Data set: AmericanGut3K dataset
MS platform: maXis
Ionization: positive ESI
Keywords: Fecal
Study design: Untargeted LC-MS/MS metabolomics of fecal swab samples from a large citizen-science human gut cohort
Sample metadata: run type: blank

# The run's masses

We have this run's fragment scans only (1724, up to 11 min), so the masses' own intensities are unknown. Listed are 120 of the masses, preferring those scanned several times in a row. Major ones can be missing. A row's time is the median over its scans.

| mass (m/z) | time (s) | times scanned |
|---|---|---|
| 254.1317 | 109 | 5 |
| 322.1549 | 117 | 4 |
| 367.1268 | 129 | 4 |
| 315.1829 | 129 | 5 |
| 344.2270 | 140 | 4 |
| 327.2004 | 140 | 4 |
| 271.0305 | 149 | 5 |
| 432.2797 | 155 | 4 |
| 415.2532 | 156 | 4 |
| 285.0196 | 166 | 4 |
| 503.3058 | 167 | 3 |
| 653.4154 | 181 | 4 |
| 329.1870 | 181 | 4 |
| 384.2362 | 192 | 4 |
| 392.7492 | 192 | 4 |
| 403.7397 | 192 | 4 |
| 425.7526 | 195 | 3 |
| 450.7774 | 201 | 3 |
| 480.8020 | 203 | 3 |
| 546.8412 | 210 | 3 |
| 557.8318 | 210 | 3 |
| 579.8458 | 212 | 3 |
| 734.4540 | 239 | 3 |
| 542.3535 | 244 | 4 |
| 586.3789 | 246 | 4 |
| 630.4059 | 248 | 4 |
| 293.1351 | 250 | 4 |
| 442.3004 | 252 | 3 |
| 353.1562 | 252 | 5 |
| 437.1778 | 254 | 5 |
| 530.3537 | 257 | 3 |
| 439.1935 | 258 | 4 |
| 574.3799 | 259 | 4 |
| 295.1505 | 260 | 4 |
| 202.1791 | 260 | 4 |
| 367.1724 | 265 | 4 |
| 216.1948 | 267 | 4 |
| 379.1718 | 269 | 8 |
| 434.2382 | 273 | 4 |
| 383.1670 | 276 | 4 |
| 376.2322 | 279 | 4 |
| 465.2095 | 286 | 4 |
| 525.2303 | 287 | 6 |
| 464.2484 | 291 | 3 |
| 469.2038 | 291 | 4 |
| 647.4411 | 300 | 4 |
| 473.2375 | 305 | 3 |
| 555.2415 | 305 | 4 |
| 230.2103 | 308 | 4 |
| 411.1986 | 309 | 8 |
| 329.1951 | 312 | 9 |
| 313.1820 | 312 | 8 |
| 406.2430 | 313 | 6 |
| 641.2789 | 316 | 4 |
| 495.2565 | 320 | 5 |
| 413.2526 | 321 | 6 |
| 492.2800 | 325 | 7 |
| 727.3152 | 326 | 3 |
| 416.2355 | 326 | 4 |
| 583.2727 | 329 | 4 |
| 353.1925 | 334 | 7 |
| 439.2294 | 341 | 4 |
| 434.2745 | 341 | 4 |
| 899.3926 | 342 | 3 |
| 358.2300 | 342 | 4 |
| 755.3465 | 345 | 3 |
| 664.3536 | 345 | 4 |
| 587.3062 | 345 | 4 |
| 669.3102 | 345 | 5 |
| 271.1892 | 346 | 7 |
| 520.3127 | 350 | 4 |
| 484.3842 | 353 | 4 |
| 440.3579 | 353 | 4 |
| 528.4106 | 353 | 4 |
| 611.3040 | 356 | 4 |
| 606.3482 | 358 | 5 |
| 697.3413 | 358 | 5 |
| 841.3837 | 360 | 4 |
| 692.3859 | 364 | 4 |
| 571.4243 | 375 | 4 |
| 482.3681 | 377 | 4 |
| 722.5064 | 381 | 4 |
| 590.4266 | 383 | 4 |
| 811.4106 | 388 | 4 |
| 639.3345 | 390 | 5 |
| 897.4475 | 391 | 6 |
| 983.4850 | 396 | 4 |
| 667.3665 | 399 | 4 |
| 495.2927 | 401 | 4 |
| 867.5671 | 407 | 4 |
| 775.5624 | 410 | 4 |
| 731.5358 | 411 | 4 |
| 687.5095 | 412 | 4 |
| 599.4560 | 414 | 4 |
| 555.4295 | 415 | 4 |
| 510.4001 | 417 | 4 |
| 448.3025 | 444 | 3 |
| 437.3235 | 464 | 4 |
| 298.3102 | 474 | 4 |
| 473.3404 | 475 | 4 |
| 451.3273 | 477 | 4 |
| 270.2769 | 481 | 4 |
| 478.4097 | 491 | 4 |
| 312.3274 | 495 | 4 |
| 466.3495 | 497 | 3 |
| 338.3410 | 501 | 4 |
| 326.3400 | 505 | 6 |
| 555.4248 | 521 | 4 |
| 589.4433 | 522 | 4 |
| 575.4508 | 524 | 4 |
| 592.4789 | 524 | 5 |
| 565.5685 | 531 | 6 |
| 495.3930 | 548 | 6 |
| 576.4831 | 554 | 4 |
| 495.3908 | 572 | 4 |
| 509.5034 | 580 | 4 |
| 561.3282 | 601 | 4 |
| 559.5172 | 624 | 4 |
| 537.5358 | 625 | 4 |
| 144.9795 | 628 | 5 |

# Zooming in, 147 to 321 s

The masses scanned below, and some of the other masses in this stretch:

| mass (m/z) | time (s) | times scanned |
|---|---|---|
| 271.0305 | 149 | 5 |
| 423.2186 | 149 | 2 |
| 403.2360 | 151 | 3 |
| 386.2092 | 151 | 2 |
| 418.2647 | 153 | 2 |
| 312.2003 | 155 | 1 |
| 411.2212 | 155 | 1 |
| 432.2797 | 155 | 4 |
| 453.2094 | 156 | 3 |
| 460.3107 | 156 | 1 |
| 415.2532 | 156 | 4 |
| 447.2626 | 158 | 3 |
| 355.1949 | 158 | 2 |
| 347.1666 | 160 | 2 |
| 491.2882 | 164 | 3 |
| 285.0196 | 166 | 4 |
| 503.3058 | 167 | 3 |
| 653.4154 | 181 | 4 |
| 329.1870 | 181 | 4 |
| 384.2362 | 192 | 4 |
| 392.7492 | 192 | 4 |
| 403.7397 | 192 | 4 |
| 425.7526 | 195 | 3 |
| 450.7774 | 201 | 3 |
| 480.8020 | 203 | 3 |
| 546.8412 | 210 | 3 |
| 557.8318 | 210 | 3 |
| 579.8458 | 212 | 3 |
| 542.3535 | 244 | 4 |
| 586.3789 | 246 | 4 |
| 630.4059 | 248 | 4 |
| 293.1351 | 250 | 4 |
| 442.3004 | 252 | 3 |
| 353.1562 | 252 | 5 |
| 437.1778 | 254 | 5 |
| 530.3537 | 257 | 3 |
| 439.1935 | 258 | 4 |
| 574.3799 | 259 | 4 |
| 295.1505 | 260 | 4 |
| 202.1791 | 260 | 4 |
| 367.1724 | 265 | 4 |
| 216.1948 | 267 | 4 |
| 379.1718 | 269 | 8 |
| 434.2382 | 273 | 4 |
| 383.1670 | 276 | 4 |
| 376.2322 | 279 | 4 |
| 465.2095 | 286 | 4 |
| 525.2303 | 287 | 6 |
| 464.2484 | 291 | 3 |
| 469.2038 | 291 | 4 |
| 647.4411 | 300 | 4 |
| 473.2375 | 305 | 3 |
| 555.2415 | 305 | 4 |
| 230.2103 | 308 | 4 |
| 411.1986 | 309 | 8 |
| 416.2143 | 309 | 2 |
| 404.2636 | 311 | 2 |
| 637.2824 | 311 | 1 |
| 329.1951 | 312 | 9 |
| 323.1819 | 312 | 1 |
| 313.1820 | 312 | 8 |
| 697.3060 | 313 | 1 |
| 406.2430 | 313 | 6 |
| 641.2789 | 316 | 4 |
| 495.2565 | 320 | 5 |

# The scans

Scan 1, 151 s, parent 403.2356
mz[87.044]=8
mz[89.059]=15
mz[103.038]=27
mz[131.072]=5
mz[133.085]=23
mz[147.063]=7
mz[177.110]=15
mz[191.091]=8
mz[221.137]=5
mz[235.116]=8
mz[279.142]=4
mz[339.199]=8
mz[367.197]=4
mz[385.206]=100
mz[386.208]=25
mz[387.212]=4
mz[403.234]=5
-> Likely magnesium adduct ion: MgC14H36N4O6Na+.

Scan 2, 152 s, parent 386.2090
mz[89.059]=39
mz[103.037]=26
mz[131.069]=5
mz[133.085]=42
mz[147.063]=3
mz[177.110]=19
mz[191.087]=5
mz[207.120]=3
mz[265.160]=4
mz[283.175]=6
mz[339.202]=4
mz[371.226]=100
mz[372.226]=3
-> Likely magnesium adduct ion: MgC13H34N2O9+.

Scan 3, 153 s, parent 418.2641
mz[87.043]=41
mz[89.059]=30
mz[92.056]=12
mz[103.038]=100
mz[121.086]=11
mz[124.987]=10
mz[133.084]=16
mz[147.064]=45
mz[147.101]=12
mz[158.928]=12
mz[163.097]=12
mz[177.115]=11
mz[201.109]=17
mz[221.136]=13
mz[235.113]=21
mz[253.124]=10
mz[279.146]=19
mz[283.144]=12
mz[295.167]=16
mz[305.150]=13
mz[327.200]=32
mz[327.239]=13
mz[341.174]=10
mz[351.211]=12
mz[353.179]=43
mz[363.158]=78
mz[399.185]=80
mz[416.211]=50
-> Neutral losses: C3H9NO2 to 327.200. Small ions: 121.086 C5H13O3+, 103.038 C4H7O3+, 89.059 C4H9O2+. Often a marker: 89.059 (polyethylene glycol unit); isomers are possible.

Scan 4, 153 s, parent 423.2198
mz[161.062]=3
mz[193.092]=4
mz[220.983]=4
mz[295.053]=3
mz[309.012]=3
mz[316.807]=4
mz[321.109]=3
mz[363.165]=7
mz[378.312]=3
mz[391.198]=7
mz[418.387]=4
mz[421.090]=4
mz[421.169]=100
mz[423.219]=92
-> Best ion formula, uncertain: C26H32ClN2O+. This scan alone may not settle the call.

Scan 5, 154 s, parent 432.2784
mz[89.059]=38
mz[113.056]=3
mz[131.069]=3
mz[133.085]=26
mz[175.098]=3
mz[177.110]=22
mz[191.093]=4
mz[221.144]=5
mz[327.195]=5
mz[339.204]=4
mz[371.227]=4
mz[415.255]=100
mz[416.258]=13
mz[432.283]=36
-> Best ion formula, uncertain: C18H42NO10+. Another ion of the same compound would help confirm this.
Peak assignments:
432.283 = C18H42NO10+ precursor
415.255 = C18H39O10+ (loss of NH3)
371.227 = C16H35O9+ (loss of C2H7NO)
89.059 = C4H9O2+

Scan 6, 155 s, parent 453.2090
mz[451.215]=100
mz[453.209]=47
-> Ion formula C18H38KO10+; adduct and structure open. Another ion of the same compound would help confirm this. Much of the strong signal is not assigned to this ion.

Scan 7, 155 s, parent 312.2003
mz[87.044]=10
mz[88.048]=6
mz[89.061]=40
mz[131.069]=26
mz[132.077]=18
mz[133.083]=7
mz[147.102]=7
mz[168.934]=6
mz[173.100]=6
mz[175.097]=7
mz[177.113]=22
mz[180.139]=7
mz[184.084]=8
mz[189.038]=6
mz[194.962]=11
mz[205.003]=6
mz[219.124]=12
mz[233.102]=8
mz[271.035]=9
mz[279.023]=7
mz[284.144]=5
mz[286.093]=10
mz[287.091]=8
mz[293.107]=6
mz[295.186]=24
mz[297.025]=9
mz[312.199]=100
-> Best ion formula, uncertain: C13H30NO7+. This scan alone may not settle the call.

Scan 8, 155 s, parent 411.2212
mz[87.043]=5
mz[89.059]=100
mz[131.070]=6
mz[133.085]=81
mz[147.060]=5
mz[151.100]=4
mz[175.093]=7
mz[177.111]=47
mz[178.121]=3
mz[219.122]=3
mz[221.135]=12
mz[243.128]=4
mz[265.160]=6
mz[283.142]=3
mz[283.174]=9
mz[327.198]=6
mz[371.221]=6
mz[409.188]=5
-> Best ion formula, uncertain: C18H35O10+. This scan alone may not settle the call.
Peak assignments:
283.174 = C12H27O7+ (loss of C6H8O3)
133.085 = C6H13O3+
131.070 = C6H11O3+
89.059 = C4H9O2+
87.043 = C4H7O2+

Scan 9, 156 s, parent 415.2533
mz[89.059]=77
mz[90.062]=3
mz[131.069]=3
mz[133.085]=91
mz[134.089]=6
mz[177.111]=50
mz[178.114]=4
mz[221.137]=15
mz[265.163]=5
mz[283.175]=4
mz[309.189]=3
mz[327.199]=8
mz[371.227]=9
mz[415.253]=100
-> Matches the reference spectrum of Nonaethylene glycol. Formula C18H38O10, ion [M+H]+, structure C(O)COCCOCCOCCOCCOCCOCCOCCOCCO. Belongs to Organic oxygen compounds > Organooxygen compounds.
Peak assignments:
415.253 = C18H39O10+ precursor
371.227 = C16H35O9+ (loss of C2H4O)
327.199 = C14H31O8+ from *OCCOCCOCCOCCOCCOCCOCCO
309.189 = C14H29O7+ from *CCOCCOCCOCCOCCOCCOCCO
283.175 = C12H27O7+ from *OCCOCCOCCOCCOCCOCCO
265.163 = C12H25O6+ from *CCOCCOCCOCCOCCOCCO
221.137 = C10H21O5+ from *CCOCCOCCOCCOCCO
133.085 = C6H13O3+ from *CCOCCOCCO
131.069 = C6H11O3+
89.059 = C4H9O2+ from *CCOCCO

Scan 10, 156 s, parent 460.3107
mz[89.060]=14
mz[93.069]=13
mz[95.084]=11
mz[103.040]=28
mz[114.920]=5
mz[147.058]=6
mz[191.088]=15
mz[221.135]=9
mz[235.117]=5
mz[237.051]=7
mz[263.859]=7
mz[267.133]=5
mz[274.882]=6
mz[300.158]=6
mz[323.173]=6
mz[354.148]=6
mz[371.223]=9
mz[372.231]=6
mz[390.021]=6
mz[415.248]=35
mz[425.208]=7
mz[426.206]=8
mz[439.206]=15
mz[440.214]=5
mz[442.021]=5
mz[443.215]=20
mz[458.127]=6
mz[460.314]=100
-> Best ion formula, uncertain: C20H46NO10+. This scan alone may not settle the call.

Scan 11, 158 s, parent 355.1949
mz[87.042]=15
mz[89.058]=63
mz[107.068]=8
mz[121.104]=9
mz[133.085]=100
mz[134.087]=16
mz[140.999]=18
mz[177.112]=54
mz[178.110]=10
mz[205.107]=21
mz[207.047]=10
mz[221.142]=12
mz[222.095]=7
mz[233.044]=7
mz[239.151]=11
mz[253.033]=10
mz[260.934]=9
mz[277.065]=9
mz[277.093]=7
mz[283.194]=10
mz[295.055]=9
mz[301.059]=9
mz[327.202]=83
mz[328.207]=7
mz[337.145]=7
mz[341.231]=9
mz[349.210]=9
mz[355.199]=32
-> Best ion formula, uncertain: C15H31O9+. This scan alone may not settle the call.
Peak assignments:
355.199 = C15H31O9+ precursor
327.202 = C14H31O8+ (loss of CO)
205.107 = C9H17O5+ (loss of C6H14O4)
133.085 = C6H13O3+
Candidates for C15H30O9 [M+H]+, with the chance of each:
0.24 O=C(O)CCOCCOCCOCCOCCOCCOCCO
0.08 COC(=O)COCCOCCOCCOCCOCCOCCO
0.68 other

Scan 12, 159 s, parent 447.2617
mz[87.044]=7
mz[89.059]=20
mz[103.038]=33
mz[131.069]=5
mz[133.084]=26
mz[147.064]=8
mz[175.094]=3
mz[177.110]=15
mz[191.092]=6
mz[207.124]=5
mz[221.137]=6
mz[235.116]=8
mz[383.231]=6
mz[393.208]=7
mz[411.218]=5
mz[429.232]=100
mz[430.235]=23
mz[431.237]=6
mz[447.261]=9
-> Small ions: 89.059 C4H9O2+, 87.044 C4H7O2+. Often a marker: 89.059 (polyethylene glycol unit); isomers are possible.

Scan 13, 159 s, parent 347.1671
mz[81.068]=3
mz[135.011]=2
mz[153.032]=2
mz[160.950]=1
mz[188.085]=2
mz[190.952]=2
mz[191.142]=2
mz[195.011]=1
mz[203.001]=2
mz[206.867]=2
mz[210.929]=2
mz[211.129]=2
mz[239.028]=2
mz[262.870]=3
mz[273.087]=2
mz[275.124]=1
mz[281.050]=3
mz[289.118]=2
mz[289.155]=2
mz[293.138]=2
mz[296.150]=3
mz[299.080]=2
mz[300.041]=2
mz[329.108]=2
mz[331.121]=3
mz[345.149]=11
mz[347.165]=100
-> Best ion formula, uncertain: C14H28NaO8+. Another ion of the same compound would help confirm this.

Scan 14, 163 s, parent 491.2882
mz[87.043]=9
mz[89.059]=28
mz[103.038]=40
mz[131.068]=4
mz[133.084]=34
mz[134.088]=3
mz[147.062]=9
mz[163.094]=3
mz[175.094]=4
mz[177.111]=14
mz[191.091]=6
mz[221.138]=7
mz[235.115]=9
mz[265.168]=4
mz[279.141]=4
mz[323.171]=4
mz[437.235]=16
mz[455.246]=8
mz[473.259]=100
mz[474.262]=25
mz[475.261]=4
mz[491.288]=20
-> Best ion formula, uncertain: C28H44O5P+. This spectrum alone may not be enough to confirm it.

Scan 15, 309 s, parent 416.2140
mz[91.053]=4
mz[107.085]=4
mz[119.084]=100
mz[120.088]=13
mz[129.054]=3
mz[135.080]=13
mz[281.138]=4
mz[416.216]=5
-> Best ion formula, uncertain: C17H30N5O7+. This spectrum alone may not be enough to confirm it.
Peak assignments:
416.216 = C17H30N5O7+ precursor
135.080 = C9H11O+
119.084 = C9H11+
107.085 = C8H11+
91.053 = C7H7+

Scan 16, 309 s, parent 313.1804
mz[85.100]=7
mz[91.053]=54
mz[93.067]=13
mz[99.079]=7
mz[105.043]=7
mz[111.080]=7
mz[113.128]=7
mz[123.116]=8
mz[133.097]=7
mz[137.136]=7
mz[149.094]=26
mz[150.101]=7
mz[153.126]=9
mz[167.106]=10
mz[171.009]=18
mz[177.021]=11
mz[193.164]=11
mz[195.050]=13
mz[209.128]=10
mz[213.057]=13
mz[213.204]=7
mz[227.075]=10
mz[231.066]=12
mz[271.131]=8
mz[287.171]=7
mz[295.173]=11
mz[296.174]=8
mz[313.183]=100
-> Small ions: 123.116 C9H15+.

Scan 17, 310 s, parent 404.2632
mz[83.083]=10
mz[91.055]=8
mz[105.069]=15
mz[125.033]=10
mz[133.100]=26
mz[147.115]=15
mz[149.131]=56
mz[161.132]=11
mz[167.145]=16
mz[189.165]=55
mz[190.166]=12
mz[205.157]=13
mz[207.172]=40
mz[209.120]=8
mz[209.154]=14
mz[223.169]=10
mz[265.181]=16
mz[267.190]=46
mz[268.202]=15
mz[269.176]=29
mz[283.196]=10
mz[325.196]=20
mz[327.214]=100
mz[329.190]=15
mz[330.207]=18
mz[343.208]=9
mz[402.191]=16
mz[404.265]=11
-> Best ion formula, uncertain: C20H38NO7+. This scan alone may not settle the call.

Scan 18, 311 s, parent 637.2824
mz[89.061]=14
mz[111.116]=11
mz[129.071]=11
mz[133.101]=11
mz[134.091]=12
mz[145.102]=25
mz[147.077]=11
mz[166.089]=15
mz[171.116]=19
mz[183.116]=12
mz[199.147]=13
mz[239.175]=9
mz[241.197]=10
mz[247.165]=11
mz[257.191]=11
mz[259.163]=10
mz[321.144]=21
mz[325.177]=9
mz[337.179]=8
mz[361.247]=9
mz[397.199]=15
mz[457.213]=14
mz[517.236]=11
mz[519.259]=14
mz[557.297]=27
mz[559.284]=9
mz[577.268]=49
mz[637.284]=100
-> Best ion formula, uncertain: C30H46NaO13+. This scan alone may not settle the call.
Peak assignments:
637.284 = C30H46NaO13+ precursor
559.284 = C29H44NaO9+ (loss of CH2O4)
557.297 = C28H45O11+ (loss of C2HNaO2)
519.259 = C28H39O9+
517.236 = C26H38NaO9+ (loss of C4H8O4)
397.199 = C22H30NaO5+
337.179 = C22H25O3+
321.144 = C19H22NaO3+
247.165 = C14H24NaO2+
183.116 = C14H15+
171.116 = C13H15+
147.077 = C8H12NaO+
145.102 = C11H13+
133.101 = C10H13+
111.116 = C8H15+

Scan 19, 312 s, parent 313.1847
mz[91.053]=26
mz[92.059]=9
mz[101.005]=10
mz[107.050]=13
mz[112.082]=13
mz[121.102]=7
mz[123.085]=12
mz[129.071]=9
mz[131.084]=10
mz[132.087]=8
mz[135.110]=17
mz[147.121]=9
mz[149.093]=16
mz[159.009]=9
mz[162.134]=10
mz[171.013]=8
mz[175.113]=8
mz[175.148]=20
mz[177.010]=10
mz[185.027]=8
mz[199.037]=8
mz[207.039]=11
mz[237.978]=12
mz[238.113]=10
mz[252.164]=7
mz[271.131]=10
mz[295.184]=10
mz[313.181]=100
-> Best ion formula, uncertain: C17H29O3S+. This scan alone may not settle the call.

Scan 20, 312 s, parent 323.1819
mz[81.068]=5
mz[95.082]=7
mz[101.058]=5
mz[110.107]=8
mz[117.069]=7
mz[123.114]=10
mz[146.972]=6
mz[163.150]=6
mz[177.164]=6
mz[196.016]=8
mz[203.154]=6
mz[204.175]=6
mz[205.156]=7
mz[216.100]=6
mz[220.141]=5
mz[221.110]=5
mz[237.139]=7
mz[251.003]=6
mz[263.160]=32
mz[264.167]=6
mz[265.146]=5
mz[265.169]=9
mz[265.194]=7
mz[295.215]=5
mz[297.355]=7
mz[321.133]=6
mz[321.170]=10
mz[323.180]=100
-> Neutral losses: C2H4O2 to 263.160. Small ions: 117.069 C9H9+.

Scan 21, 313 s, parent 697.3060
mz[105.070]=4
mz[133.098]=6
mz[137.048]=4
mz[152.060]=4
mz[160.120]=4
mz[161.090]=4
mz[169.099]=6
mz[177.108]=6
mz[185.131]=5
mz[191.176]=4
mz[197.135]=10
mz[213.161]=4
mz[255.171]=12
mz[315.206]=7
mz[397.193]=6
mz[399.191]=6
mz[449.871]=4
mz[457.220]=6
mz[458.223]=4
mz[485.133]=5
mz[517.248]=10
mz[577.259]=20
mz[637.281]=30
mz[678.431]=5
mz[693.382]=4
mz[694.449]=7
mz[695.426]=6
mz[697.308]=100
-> Best ion formula, uncertain: C32H50NaO15+. This scan alone may not settle the call.
Peak assignments:
697.308 = C32H50NaO15+ precursor
637.281 = C30H46NaO13+ (loss of C2H4O2)
577.259 = C28H42NaO11+ (loss of C4H8O4)
517.248 = C21H41O14+ (loss of C11H9NaO)
457.220 = C24H34NaO7+
255.171 = C16H24NaO+
185.131 = C14H17+
105.070 = C8H9+

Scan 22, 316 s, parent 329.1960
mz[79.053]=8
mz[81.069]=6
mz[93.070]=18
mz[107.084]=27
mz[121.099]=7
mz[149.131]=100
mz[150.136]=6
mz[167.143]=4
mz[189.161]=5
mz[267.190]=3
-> C17H29O6+; most likely C17H28O6 as [M+H]+. No structure assigned. This scan alone may not settle the call.
Peak assignments:
167.143 = C11H19O+ (loss of C6H10O5)
149.131 = C11H17+ (loss of C6H12O6)
93.070 = C7H9+

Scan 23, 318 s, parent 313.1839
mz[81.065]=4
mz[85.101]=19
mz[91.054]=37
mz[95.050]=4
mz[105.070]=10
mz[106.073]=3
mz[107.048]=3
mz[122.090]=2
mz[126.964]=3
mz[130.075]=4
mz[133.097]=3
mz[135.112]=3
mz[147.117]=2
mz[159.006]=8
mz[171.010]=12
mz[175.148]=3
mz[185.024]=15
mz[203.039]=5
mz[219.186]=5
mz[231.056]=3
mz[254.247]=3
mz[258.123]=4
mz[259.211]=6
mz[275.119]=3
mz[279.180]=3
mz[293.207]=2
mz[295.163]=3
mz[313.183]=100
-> Best ion formula, uncertain: C17H29O3S+.
Peak assignments:
313.183 = C17H29O3S+ precursor
175.148 = C13H19+ (loss of C4H10O3S)
171.010 = C7H7O3S+ (loss of C10H22)
147.117 = C11H15+ (loss of C6H14O3S)
107.048 = C7H7O+
105.070 = C8H9+
91.054 = C7H7+
85.101 = C6H13+

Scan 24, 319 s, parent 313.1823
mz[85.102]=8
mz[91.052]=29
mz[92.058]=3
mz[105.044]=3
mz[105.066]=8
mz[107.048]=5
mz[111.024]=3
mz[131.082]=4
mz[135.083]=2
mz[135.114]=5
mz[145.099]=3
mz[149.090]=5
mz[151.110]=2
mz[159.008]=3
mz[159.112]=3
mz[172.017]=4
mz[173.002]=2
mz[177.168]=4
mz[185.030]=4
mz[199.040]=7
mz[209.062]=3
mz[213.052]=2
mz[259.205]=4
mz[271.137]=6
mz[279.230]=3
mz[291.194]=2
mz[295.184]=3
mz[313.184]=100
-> Best ion formula, uncertain: C17H29O3S+. This scan alone may not settle the call.

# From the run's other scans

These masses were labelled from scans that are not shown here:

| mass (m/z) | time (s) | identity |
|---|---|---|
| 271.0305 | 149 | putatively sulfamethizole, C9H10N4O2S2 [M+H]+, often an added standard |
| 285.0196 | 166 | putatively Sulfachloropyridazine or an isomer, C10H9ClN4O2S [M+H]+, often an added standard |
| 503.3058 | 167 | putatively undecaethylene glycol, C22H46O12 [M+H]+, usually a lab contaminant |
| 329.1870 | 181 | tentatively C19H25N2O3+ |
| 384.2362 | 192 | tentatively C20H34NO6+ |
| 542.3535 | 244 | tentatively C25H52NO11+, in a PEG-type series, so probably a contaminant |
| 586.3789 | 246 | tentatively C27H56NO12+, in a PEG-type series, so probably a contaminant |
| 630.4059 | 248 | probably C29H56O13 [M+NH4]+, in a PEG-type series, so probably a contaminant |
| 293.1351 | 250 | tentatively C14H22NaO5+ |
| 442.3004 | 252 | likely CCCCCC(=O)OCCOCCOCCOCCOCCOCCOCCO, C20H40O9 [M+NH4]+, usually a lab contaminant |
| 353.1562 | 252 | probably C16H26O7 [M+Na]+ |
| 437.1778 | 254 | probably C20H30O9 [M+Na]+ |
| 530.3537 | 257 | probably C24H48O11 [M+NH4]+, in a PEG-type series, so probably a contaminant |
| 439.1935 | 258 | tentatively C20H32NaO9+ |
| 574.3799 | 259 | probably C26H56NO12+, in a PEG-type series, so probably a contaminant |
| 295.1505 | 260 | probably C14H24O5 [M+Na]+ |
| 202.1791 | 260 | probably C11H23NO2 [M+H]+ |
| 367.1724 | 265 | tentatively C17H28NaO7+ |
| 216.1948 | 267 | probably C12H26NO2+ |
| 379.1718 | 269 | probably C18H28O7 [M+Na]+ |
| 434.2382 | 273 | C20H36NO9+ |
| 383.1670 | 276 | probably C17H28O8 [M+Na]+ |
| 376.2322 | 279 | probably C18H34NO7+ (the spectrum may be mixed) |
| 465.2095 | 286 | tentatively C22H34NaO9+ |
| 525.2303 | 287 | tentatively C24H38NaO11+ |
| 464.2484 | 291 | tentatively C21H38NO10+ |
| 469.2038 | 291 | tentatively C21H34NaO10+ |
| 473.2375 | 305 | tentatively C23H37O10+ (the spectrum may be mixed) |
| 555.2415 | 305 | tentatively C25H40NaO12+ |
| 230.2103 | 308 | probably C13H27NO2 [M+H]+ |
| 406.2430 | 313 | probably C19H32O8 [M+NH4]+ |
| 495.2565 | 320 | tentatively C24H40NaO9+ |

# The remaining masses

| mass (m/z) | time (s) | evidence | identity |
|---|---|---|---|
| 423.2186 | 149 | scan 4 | tentatively C26H32ClN2O+ |
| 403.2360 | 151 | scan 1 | probably a magnesium adduct ion |
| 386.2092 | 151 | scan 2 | probably a magnesium adduct ion |
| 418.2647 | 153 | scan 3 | unlabelled |
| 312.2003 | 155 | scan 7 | tentatively C13H30NO7+ |
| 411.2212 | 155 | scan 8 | tentatively C18H35O10+ |
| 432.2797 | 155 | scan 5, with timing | probably [M+NH4]+ of the molecule that gives 415.2532 (putatively Nonaethylene glycol), usually a lab contaminant |
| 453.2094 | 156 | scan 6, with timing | probably [M+K]+ of the molecule that gives 415.2532 (putatively Nonaethylene glycol), usually a lab contaminant |
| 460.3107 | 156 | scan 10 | tentatively C20H46NO10+ |
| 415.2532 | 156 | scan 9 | putatively Nonaethylene glycol, C18H38O10 [M+H]+, usually a lab contaminant |
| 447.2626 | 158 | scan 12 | unlabelled |
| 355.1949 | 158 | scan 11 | tentatively C15H31O9+ |
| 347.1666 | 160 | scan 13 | tentatively C14H28NaO8+ |
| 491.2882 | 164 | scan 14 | tentatively C28H44O5P+ |
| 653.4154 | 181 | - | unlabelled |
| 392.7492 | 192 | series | probably a PEG-type polymer or detergent, in a series 44.026 Da apart in neutral mass |
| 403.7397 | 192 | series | probably a PEG-type polymer or detergent, in a series 44.026 Da apart in neutral mass |
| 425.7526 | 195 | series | probably a PEG-type polymer or detergent, in a series 44.026 Da apart in neutral mass |
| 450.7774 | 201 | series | probably a PEG-type polymer or detergent, in a series 44.026 Da apart in neutral mass |
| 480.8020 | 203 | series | probably a PEG-type polymer or detergent, in a series 44.026 Da apart in neutral mass |
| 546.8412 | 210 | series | probably a PEG-type polymer or detergent, in a series 44.026 Da apart in neutral mass |
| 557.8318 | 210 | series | probably a PEG-type polymer or detergent, in a series 44.026 Da apart in neutral mass |
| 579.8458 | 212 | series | probably a PEG-type polymer or detergent, in a series 44.026 Da apart in neutral mass |
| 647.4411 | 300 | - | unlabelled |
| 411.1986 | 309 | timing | probably [M+Na]+ of the molecule that gives 406.2430 (C19H32O8) |
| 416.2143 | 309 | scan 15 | tentatively C17H30N5O7+ |
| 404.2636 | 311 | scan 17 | tentatively C20H38NO7+ |
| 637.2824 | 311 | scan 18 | tentatively C30H46NaO13+ |
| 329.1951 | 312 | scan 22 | probably C17H28O6 [M+H]+ |
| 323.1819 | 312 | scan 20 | unlabelled |
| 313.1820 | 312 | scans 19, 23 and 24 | tentatively C17H29O3S+ |
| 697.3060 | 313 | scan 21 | tentatively C32H50NaO15+ |
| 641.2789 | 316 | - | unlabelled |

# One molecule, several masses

- At 156 s, 3 masses probably come from one molecule, putatively Nonaethylene glycol (C18H38O10), usually a lab contaminant: 415.2532 [M+H]+, 432.2797 [M+NH4]+ and 453.2094 [M+K]+.
- At 313 s, 2 masses probably come from one molecule, C19H32O8: 406.2430 [M+NH4]+ and 411.1986 [M+Na]+.